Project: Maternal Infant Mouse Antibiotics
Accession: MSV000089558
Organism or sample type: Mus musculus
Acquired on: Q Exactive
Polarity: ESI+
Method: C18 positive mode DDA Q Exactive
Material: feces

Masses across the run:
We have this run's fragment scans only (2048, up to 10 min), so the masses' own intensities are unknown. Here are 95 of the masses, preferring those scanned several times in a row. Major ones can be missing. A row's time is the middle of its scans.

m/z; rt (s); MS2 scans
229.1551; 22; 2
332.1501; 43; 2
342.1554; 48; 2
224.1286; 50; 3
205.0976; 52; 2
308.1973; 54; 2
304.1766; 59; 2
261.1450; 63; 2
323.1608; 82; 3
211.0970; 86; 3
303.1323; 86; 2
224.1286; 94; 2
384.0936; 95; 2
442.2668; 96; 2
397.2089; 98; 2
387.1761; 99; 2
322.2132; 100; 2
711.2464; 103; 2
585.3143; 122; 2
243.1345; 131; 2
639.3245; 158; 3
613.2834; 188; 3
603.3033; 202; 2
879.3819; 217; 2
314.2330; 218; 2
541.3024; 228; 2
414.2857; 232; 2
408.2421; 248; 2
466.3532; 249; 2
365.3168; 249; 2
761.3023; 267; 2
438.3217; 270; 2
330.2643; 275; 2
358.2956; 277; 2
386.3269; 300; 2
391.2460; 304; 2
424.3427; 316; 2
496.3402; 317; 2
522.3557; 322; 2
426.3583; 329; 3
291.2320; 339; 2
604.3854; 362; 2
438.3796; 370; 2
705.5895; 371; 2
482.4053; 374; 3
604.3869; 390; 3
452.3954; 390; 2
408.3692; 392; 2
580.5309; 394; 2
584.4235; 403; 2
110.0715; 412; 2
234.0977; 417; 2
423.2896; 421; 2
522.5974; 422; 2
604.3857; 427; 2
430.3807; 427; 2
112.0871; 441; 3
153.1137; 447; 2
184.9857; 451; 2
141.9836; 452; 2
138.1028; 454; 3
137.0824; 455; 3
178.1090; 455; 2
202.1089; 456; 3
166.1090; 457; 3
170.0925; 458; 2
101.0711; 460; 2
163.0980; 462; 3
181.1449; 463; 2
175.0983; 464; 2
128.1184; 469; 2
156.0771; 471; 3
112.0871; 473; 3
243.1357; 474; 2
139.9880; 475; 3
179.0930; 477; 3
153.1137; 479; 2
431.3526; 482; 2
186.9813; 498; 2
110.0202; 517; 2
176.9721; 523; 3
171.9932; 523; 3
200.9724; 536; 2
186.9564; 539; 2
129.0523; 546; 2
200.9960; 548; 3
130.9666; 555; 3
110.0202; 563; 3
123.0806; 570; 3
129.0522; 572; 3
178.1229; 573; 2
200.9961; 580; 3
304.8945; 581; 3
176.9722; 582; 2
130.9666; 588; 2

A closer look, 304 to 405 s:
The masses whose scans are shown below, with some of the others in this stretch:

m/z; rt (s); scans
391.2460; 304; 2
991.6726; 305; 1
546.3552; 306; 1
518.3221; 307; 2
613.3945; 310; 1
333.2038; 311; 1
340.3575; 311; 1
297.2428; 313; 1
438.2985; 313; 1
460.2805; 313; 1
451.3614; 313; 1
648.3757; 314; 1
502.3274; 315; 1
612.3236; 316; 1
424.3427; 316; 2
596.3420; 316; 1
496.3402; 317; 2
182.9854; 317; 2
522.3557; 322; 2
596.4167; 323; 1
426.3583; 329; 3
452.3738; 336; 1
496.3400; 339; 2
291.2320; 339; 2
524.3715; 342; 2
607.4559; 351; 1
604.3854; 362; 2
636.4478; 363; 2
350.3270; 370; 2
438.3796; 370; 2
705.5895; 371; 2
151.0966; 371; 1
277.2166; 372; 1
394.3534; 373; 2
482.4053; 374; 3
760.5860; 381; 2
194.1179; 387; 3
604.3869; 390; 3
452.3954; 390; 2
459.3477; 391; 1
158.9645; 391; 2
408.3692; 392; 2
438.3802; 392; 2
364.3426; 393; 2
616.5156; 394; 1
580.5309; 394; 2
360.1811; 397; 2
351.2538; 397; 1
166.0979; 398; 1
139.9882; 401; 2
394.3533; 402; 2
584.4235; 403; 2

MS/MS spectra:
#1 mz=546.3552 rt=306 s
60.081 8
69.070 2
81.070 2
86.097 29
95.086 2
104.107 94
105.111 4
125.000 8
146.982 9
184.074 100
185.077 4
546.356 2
Likely the lipid LPC 20:3 (C28H52NO7P, [M+H]+). (p = 0.70).
Fragment ions: m/z 60.081 C3H10N+; m/z 86.097 C5H12N+; m/z 104.107 C5H14NO+; m/z 125.000 C2H6O4P+; m/z 184.074 C5H15NO4P+; m/z 546.356 C28H53NO7P+ precursor

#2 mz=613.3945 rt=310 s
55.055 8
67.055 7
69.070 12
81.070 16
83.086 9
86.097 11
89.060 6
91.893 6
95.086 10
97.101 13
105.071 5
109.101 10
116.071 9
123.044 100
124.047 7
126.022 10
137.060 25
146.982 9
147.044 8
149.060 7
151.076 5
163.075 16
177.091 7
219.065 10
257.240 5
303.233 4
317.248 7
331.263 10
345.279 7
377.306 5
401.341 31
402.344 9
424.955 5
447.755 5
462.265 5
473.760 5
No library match. No formula scored well. By mass alone: 151.076 C9H11O2+, 137.060 C8H9O2+, 123.044 C7H7O2+, 116.071 C5H10NO2+, 109.101 C8H13+, 97.101 C7H13+, 95.086 C7H11+, 89.060 C4H9O2+, 86.097 C5H12N+, 83.086 C6H11+, 81.070 C6H9+, 69.070 C5H9+, 67.055 C5H7+.

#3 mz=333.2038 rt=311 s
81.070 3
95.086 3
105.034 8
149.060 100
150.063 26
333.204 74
Ion C18H30NaO4+, likely [M+Na]+ of C18H30O4; structure open. A better scan would help confirm this. (p = 0.72).
Fragment ions: m/z 105.034 C7H5O+; m/z 149.060 C9H9O2+; m/z 333.204 C18H30NaO4+ precursor

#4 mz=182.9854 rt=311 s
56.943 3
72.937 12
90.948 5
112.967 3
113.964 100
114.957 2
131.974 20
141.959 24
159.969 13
Reads as inorganic or metal-containing ion. (p = 0.80)

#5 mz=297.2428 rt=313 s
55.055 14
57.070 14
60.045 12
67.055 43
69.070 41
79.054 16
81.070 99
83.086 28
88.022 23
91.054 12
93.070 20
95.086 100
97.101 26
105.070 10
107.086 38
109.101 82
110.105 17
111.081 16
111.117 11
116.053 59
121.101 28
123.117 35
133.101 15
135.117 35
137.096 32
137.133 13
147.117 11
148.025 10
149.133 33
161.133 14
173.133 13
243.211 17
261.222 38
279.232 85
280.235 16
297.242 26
A weak lead: FA 18:1;O2, C18H34O4, [M+H-H2O]+. (p = 0.54).
Fragment ions: m/z 55.055 C4H7+; m/z 57.070 C4H9+; m/z 67.055 C5H7+; m/z 69.070 C5H9+; m/z 79.054 C6H7+; m/z 81.070 C6H9+; m/z 83.086 C6H11+; m/z 91.054 C7H7+; m/z 93.070 C7H9+; m/z 95.086 C7H11+; m/z 97.101 C7H13+; m/z 105.070 C8H9+; m/z 107.086 C8H11+; m/z 109.101 C8H13+; m/z 111.081 C7H11O+; m/z 111.117 C8H15+; m/z 121.101 C9H13+; m/z 123.117 C9H15+; m/z 133.101 C10H13+; m/z 135.117 C10H15+; m/z 137.096 C9H13O+; m/z 137.133 C10H17+; m/z 147.117 C11H15+; m/z 149.133 C11H17+; m/z 161.133 C12H17+; m/z 243.211 C18H27+ (loss of 3 H2O); m/z 261.222 C18H29O+ (loss of 2 H2O); m/z 279.232 C18H31O2+ (loss of H2O); m/z 297.242 C18H33O3+ precursor

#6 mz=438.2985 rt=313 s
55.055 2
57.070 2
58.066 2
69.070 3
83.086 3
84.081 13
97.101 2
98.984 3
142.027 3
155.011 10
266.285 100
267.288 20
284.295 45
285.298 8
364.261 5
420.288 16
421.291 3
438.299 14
[M+H]+ of LPE O-16:1, C21H44NO6P; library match, given at the level the spectrum supports.
Fragment ions: m/z 83.086 C6H11+; m/z 84.081 C5H10N+; m/z 97.101 C7H13+; m/z 98.984 H4O4P+; m/z 142.027 C2H9NO4P+; m/z 155.011 C3H8O5P+; m/z 266.285 C18H36N+; m/z 284.295 C18H38NO+; m/z 364.261 C18H39NO4P+ (loss of C3H6O2); m/z 420.288 C21H43NO5P+ (loss of H2O); m/z 438.299 C21H45NO6P+ precursor

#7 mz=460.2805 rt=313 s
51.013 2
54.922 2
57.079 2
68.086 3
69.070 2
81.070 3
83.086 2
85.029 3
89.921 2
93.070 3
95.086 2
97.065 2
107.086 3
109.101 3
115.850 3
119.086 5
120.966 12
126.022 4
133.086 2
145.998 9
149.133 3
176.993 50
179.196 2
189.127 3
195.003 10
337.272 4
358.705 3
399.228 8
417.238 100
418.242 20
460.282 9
Appears at about the same time as scan 6, and the two masses fit one molecule, C21H44NO6P, as [M+H]+ there and [M+Na]+ here. A weak lead: LPE O-16:1, C21H44NO6P, [M+Na]+. (p = 0.53).
Fragment ions: m/z 119.086 C9H11+; m/z 145.998 C2H6NNaO3P+; m/z 176.993 C3H7NaO5P+; m/z 195.003 C3H9NaO6P+; m/z 337.272 C19H38NaO3+; m/z 399.228 C19H37NaO5P+ (loss of C2H7NO); m/z 417.238 C19H39NaO6P+ (loss of C2H5N); m/z 460.282 C21H44NNaO6P+ precursor

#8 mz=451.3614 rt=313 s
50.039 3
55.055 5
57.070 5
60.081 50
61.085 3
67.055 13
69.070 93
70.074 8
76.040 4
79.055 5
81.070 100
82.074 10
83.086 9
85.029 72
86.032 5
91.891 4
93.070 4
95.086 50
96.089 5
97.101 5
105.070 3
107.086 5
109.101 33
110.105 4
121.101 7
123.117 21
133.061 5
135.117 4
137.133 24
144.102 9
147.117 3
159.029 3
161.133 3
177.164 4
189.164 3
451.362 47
Best ion formula, uncertain: C27H48NO4+. What was isolated is the M+1 isotope of that ion. (p = 0.59)

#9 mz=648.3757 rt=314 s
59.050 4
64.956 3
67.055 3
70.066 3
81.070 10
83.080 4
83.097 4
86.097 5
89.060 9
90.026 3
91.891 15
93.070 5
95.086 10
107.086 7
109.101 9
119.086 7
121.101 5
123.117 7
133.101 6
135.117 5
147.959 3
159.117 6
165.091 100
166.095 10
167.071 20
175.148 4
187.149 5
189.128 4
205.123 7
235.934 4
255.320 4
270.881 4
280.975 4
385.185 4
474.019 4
Ion C35H54NO10+, likely [M+NH4]+ of C35H50O10; structure open. (p = 0.90).
Fragment ions: m/z 59.050 C3H7O+; m/z 81.070 C6H9+; m/z 93.070 C7H9+; m/z 95.086 C7H11+; m/z 107.086 C8H11+; m/z 109.101 C8H13+; m/z 119.086 C9H11+; m/z 121.101 C9H13+; m/z 123.117 C9H15+; m/z 133.101 C10H13+; m/z 135.117 C10H15+; m/z 159.117 C12H15+; m/z 165.091 C10H13O2+; m/z 167.071 C9H11O3+; m/z 187.149 C14H19+; m/z 189.128 C13H17O+; m/z 205.123 C13H17O2+

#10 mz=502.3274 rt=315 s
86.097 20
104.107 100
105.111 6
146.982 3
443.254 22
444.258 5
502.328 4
Ion C24H50NNaO6P+, likely [M+Na]+ of C24H50NO6P; structure open. (p = 1.00).
Fragment ions: m/z 86.097 C5H12N+; m/z 104.107 C5H14NO+; m/z 443.254 C21H41NaO6P+ (loss of C3H9N); m/z 502.328 C24H50NNaO6P+ precursor

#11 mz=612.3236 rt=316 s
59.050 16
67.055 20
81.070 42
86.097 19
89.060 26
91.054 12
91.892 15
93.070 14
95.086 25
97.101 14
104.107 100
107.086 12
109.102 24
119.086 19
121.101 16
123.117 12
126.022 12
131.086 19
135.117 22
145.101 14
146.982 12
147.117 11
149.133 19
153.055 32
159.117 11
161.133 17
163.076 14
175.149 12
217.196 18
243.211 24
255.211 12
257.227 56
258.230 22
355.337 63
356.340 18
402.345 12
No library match. Tentative formulas, best first: C27H50NO14+ 0.80. Assuming C27H50NO14+: assigned ions: 257.227 C19H29+, 255.211 C19H27+, 243.211 C18H27+, 217.196 C16H25+, 175.149 C13H19+, 163.076 C10H11O2+, 161.133 C12H17+, 159.117 C12H15+, 153.055 C8H9O3+, 149.133 C11H17+, 147.117 C11H15+, 145.101 C11H13+, 135.117 C10H15+, 131.086 C10H11+, 123.117 C9H15+, 121.101 C9H13+, 119.086 C9H11+, 109.102 C8H13+, 107.086 C8H11+, 97.101 C7H13+, 95.086 C7H11+, 93.070 C7H9+, 91.054 C7H7+, 89.060 C4H9O2+, 81.070 C6H9+, 67.055 C5H7+, 59.050 C3H7O+.

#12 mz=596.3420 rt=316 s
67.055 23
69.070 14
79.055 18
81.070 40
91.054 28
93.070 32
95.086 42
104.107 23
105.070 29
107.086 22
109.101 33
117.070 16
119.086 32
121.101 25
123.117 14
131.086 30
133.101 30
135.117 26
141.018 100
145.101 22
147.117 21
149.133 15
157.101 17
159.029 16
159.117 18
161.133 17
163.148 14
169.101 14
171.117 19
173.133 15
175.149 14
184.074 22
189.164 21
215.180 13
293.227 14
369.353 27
Best ion formula, uncertain: C31H50NO10+. A better scan would help confirm this. (p = 0.86).
Fragment ions: m/z 67.055 C5H7+; m/z 69.070 C5H9+; m/z 79.055 C6H7+; m/z 81.070 C6H9+; m/z 91.054 C7H7+; m/z 93.070 C7H9+; m/z 95.086 C7H11+; m/z 105.070 C8H9+; m/z 107.086 C8H11+; m/z 109.101 C8H13+; m/z 117.070 C9H9+; m/z 119.086 C9H11+; m/z 121.101 C9H13+; m/z 123.117 C9H15+; m/z 131.086 C10H11+; m/z 133.101 C10H13+; m/z 135.117 C10H15+; m/z 141.018 C6H5O4+; m/z 145.101 C11H13+; m/z 147.117 C11H15+; m/z 149.133 C11H17+; m/z 157.101 C12H13+; m/z 159.029 C6H7O5+; m/z 159.117 C12H15+; m/z 161.133 C12H17+; m/z 163.148 C12H19+; m/z 169.101 C13H13+; m/z 171.117 C13H15+; m/z 173.133 C13H17+; m/z 175.149 C13H19+; m/z 189.164 C14H21+; m/z 215.180 C16H23+; m/z 293.227 C22H29+; m/z 369.353 C27H45+

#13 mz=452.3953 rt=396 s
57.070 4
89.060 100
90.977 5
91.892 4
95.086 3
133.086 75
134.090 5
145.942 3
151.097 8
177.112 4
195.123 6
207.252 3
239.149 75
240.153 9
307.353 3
Likely CCCCCCCCCCCCCCOCCOCCOCCOCCOCCO or a close isomer (C24H50O6, [M+NH4]+). (p = 0.74).
Fragment ions: m/z 151.097 C6H15O4+; m/z 195.123 C8H19O5+; m/z 239.149 C10H23O6+

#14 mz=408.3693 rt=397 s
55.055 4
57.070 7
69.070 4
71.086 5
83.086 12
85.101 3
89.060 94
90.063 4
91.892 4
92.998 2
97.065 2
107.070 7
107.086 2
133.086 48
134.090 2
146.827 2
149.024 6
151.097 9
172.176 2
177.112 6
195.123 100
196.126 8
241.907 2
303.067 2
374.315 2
Tentatively 2-[2-[2-(2-tetradecoxyethoxy)ethoxy]ethoxy]ethanol, CCCCCCCCCCCCCCOCCOCCOCCOCCO or a related isomer (C22H46O5, [M+NH4]+). (p = 0.62). Class: Organooxygen compounds.
Fragment ions: m/z 57.070 C4H9+; m/z 71.086 C5H11+; m/z 83.086 C6H11+; m/z 107.070 C4H11O3+; m/z 151.097 C6H15O4+; m/z 195.123 C8H19O5+

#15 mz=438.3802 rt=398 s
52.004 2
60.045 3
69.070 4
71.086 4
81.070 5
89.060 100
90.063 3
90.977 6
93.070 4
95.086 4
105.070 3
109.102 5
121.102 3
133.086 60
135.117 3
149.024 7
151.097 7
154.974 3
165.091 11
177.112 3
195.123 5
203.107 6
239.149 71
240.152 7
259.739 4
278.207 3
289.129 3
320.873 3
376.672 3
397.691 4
Ion C23H52NO6+, likely [M+NH4]+ of C23H48O6; structure open. (p = 0.88). Class: Organooxygen compounds.
Fragment ions: m/z 69.070 C5H9+; m/z 81.070 C6H9+; m/z 93.070 C7H9+; m/z 109.102 C8H13+; m/z 151.097 C6H15O4+; m/z 165.091 C10H13O2+; m/z 195.123 C8H19O5+; m/z 239.149 C10H23O6+
Possible structures for C23H48O6 [M+NH4]+ (probability): 0.13 2-[2-[2-[2-(2-tridecoxyethoxy)ethoxy]ethoxy]ethoxy]ethanol, CCCCCCCCCCCCCOCCOCCOCCOCCOCCO; 0.08 CCCCCCCCCCCC(C)OCCOCCOCCOCCOCCO (in silico); 0.03 CCCCCCCC(CCCCC)OCCOCCOCCOCCOCCO; 0.76 not listed

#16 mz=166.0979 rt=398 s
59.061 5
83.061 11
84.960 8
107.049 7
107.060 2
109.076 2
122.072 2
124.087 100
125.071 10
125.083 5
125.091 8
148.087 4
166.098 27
Ion C8H12N3O+, likely [M+H]+ of C8H11N3O; structure open. (p = 0.88).
Fragment ions: m/z 59.061 C2H7N2+; m/z 83.061 C4H7N2+ (loss of C4H5NO); m/z 107.049 C7H7O+ (loss of CH5N3); m/z 124.087 C6H10N3+ (loss of C2H2O); m/z 125.071 C6H9N2O+ (loss of C2H3N); m/z 148.087 C8H10N3+ (loss of H2O); m/z 166.098 C8H12N3O+ precursor
Possible structures for C8H11N3O [M+H]+ (probability): 0.09 N-(2,5-dimethylpyrimidin-4-yl)acetamide, CC(=O)Nc1nc(C)ncc1C (in silico); 0.04 CC(=O)Nc1cnc(C)nc1C (in silico); 0.04 CC(=O)Nc1nc(C)cnc1C (in silico); 0.83 not listed

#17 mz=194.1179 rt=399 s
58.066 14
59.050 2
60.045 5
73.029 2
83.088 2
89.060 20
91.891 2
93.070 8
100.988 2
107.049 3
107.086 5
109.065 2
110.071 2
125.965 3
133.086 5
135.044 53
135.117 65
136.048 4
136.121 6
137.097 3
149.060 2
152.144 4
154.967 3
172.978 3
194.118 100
Best ion formula, uncertain: C11H16NO2+. (p = 0.80).
Fragment ions: m/z 58.066 C3H8N+; m/z 60.045 C2H6NO+; m/z 93.070 C7H9+; m/z 107.049 C7H7O+ (loss of C4H9NO); m/z 107.086 C8H11+ (loss of C3H5NO2); m/z 135.044 C8H7O2+ (loss of C3H9N); m/z 135.117 C10H15+ (loss of CHNO2); m/z 137.097 C9H13O+ (loss of C2H3NO); m/z 194.118 C11H16NO2+ precursor

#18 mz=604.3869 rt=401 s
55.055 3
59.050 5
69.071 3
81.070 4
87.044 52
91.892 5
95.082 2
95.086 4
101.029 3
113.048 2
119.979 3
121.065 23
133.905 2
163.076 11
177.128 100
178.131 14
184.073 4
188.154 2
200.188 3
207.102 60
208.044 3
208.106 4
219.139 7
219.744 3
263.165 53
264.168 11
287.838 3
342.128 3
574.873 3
[M+NH4]+ of C34H50O8, probably Cc1cc(CCC(=O)OCCOCCOCCOC(=O)CCc2cc(C)c(O)c(C(C)(C)C)c2)cc(C(C)(C)C)c1O. (p = 0.84). Class: Benzene and substituted derivatives.
Fragment ions: m/z 59.050 C3H7O+; m/z 87.044 C4H7O2+; m/z 121.065 C8H9O+; m/z 163.076 C10H11O2+; m/z 177.128 C12H17O+ (*Cc1cc(C)c(O)c(C(C)(C)C)c1); m/z 207.102 C12H15O3+; m/z 219.139 C14H19O2+ (*C(=O)CCc1cc(C)c(O)c(C(C)(C)C)c1); m/z 263.165 C16H23O3+ (*CCOC(=O)CCc1cc(C)c(O)c(C(C)(C)C)c1)
Possible structures for C34H50O8 [M+NH4]+ (probability): 0.84 Cc1cc(CCC(=O)OCCOCCOCCOC(=O)CCc2cc(C)c(O)c(C(C)(C)C)c2)cc(C(C)(C)C)c1O; 0.16 not listed

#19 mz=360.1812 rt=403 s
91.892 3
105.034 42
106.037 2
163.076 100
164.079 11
Tentatively Di(propylene glycol) dibenzoate, CC(COCC(C)OC(=O)c1ccccc1)OC(=O)c1ccccc1 (C20H22O5, [M+NH4]+). (p = 0.63).
Fragment ions: m/z 105.034 C7H5O+; m/z 163.076 C10H11O2+
Possible structures for C20H22O5 [M+NH4]+ (probability): 0.63 Di(propylene glycol) dibenzoate, CC(COCC(C)OC(=O)c1ccccc1)OC(=O)c1ccccc1; 0.14 2-(2-benzoyloxypropoxy)propyl benzoate, CC(COC(=O)c1ccccc1)OCC(C)OC(=O)c1ccccc1; 0.06 2-(1-benzoyloxypropan-2-yloxy)propyl benzoate, CC(COC(=O)c1ccccc1)OC(C)COC(=O)c1ccccc1; 0.04 3-(3-benzoyloxypropoxy)propyl benzoate, O=C(OCCCOCCCOC(=O)c1ccccc1)c1ccccc1; 0.13 not listed

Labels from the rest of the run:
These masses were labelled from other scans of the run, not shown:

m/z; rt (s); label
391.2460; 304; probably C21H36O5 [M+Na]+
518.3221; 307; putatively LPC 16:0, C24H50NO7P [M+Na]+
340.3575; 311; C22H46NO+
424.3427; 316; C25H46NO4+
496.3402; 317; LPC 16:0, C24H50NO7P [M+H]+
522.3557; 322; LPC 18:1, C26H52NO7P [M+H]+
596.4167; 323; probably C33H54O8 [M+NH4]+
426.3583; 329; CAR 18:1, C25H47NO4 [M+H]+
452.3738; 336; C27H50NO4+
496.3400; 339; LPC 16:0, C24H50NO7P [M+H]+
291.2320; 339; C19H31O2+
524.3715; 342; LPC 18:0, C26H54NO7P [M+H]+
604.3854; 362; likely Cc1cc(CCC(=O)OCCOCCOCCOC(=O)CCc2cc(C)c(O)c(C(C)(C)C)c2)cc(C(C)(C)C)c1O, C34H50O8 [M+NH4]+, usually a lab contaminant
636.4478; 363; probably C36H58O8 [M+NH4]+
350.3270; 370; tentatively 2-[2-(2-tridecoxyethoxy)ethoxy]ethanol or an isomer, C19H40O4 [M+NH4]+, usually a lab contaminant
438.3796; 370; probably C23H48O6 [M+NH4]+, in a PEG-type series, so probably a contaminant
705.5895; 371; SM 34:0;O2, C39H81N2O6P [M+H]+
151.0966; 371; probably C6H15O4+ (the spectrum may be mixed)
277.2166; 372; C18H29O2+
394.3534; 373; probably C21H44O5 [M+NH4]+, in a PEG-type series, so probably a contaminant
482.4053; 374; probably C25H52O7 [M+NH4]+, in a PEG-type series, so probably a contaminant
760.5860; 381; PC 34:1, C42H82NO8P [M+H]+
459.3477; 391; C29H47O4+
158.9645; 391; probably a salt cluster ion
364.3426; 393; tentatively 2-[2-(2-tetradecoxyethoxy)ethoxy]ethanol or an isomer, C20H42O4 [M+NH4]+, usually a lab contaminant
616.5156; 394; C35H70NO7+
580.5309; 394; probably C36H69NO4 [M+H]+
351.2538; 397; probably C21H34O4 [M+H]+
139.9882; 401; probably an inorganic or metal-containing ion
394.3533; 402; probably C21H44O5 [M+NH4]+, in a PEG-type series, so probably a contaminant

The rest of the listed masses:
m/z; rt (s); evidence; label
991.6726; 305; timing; probably [2M+H]+ of the molecule that gives 518.3221 (putatively LPC 16:0)
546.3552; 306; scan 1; likely LPC 20:3, C28H52NO7P [M+H]+
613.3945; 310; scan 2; no label
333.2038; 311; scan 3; probably C18H30O4 [M+Na]+
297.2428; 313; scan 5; tentatively FA 18:1;O2, C18H34O4 [M+H-H2O]+
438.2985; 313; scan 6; putatively LPE O-16:1, C21H44NO6P [M+H]+
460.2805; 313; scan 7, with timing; probably [M+Na]+ of the molecule that gives 438.2985 (putatively LPE O-16:1)
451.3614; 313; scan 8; perhaps an isotope peak of C27H48NO4+
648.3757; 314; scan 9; probably C35H50O10 [M+NH4]+
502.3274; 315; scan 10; probably C24H50NO6P [M+Na]+
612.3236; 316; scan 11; no label
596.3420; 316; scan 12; tentatively C31H50NO10+
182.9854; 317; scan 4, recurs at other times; probably an inorganic or metal-containing ion (perhaps background, or a peak's tail)
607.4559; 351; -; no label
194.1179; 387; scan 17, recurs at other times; tentatively C11H16NO2+ (perhaps background, or a peak's tail)
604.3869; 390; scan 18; likely Cc1cc(CCC(=O)OCCOCCOCCOC(=O)CCc2cc(C)c(O)c(C(C)(C)C)c2)cc(C(C)(C)C)c1O, C34H50O8 [M+NH4]+, usually a lab contaminant
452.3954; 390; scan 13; likely CCCCCCCCCCCCCCOCCOCCOCCOCCOCCO or an isomer, C24H50O6 [M+NH4]+, usually a lab contaminant
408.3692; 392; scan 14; tentatively 2-[2-[2-(2-tetradecoxyethoxy)ethoxy]ethoxy]ethanol or an isomer, C22H46O5 [M+NH4]+, usually a lab contaminant
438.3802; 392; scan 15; probably C23H48O6 [M+NH4]+, in a PEG-type series, so probably a contaminant
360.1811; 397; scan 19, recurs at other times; tentatively Di(propylene glycol) dibenzoate, C20H22O5 [M+NH4]+, usually a lab contaminant (perhaps background, or a peak's tail)
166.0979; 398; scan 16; probably C8H11N3O [M+H]+
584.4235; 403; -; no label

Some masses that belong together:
- At 307 s, 2 masses probably come from one molecule, putatively LPC 16:0 (C24H50NO7P): 518.3221 [M+Na]+ and 991.6726 [2M+H]+.
- At 313 s, 2 masses probably come from one molecule, putatively LPE O-16:1 (C21H44NO6P): 438.2985 [M+H]+ and 460.2805 [M+Na]+.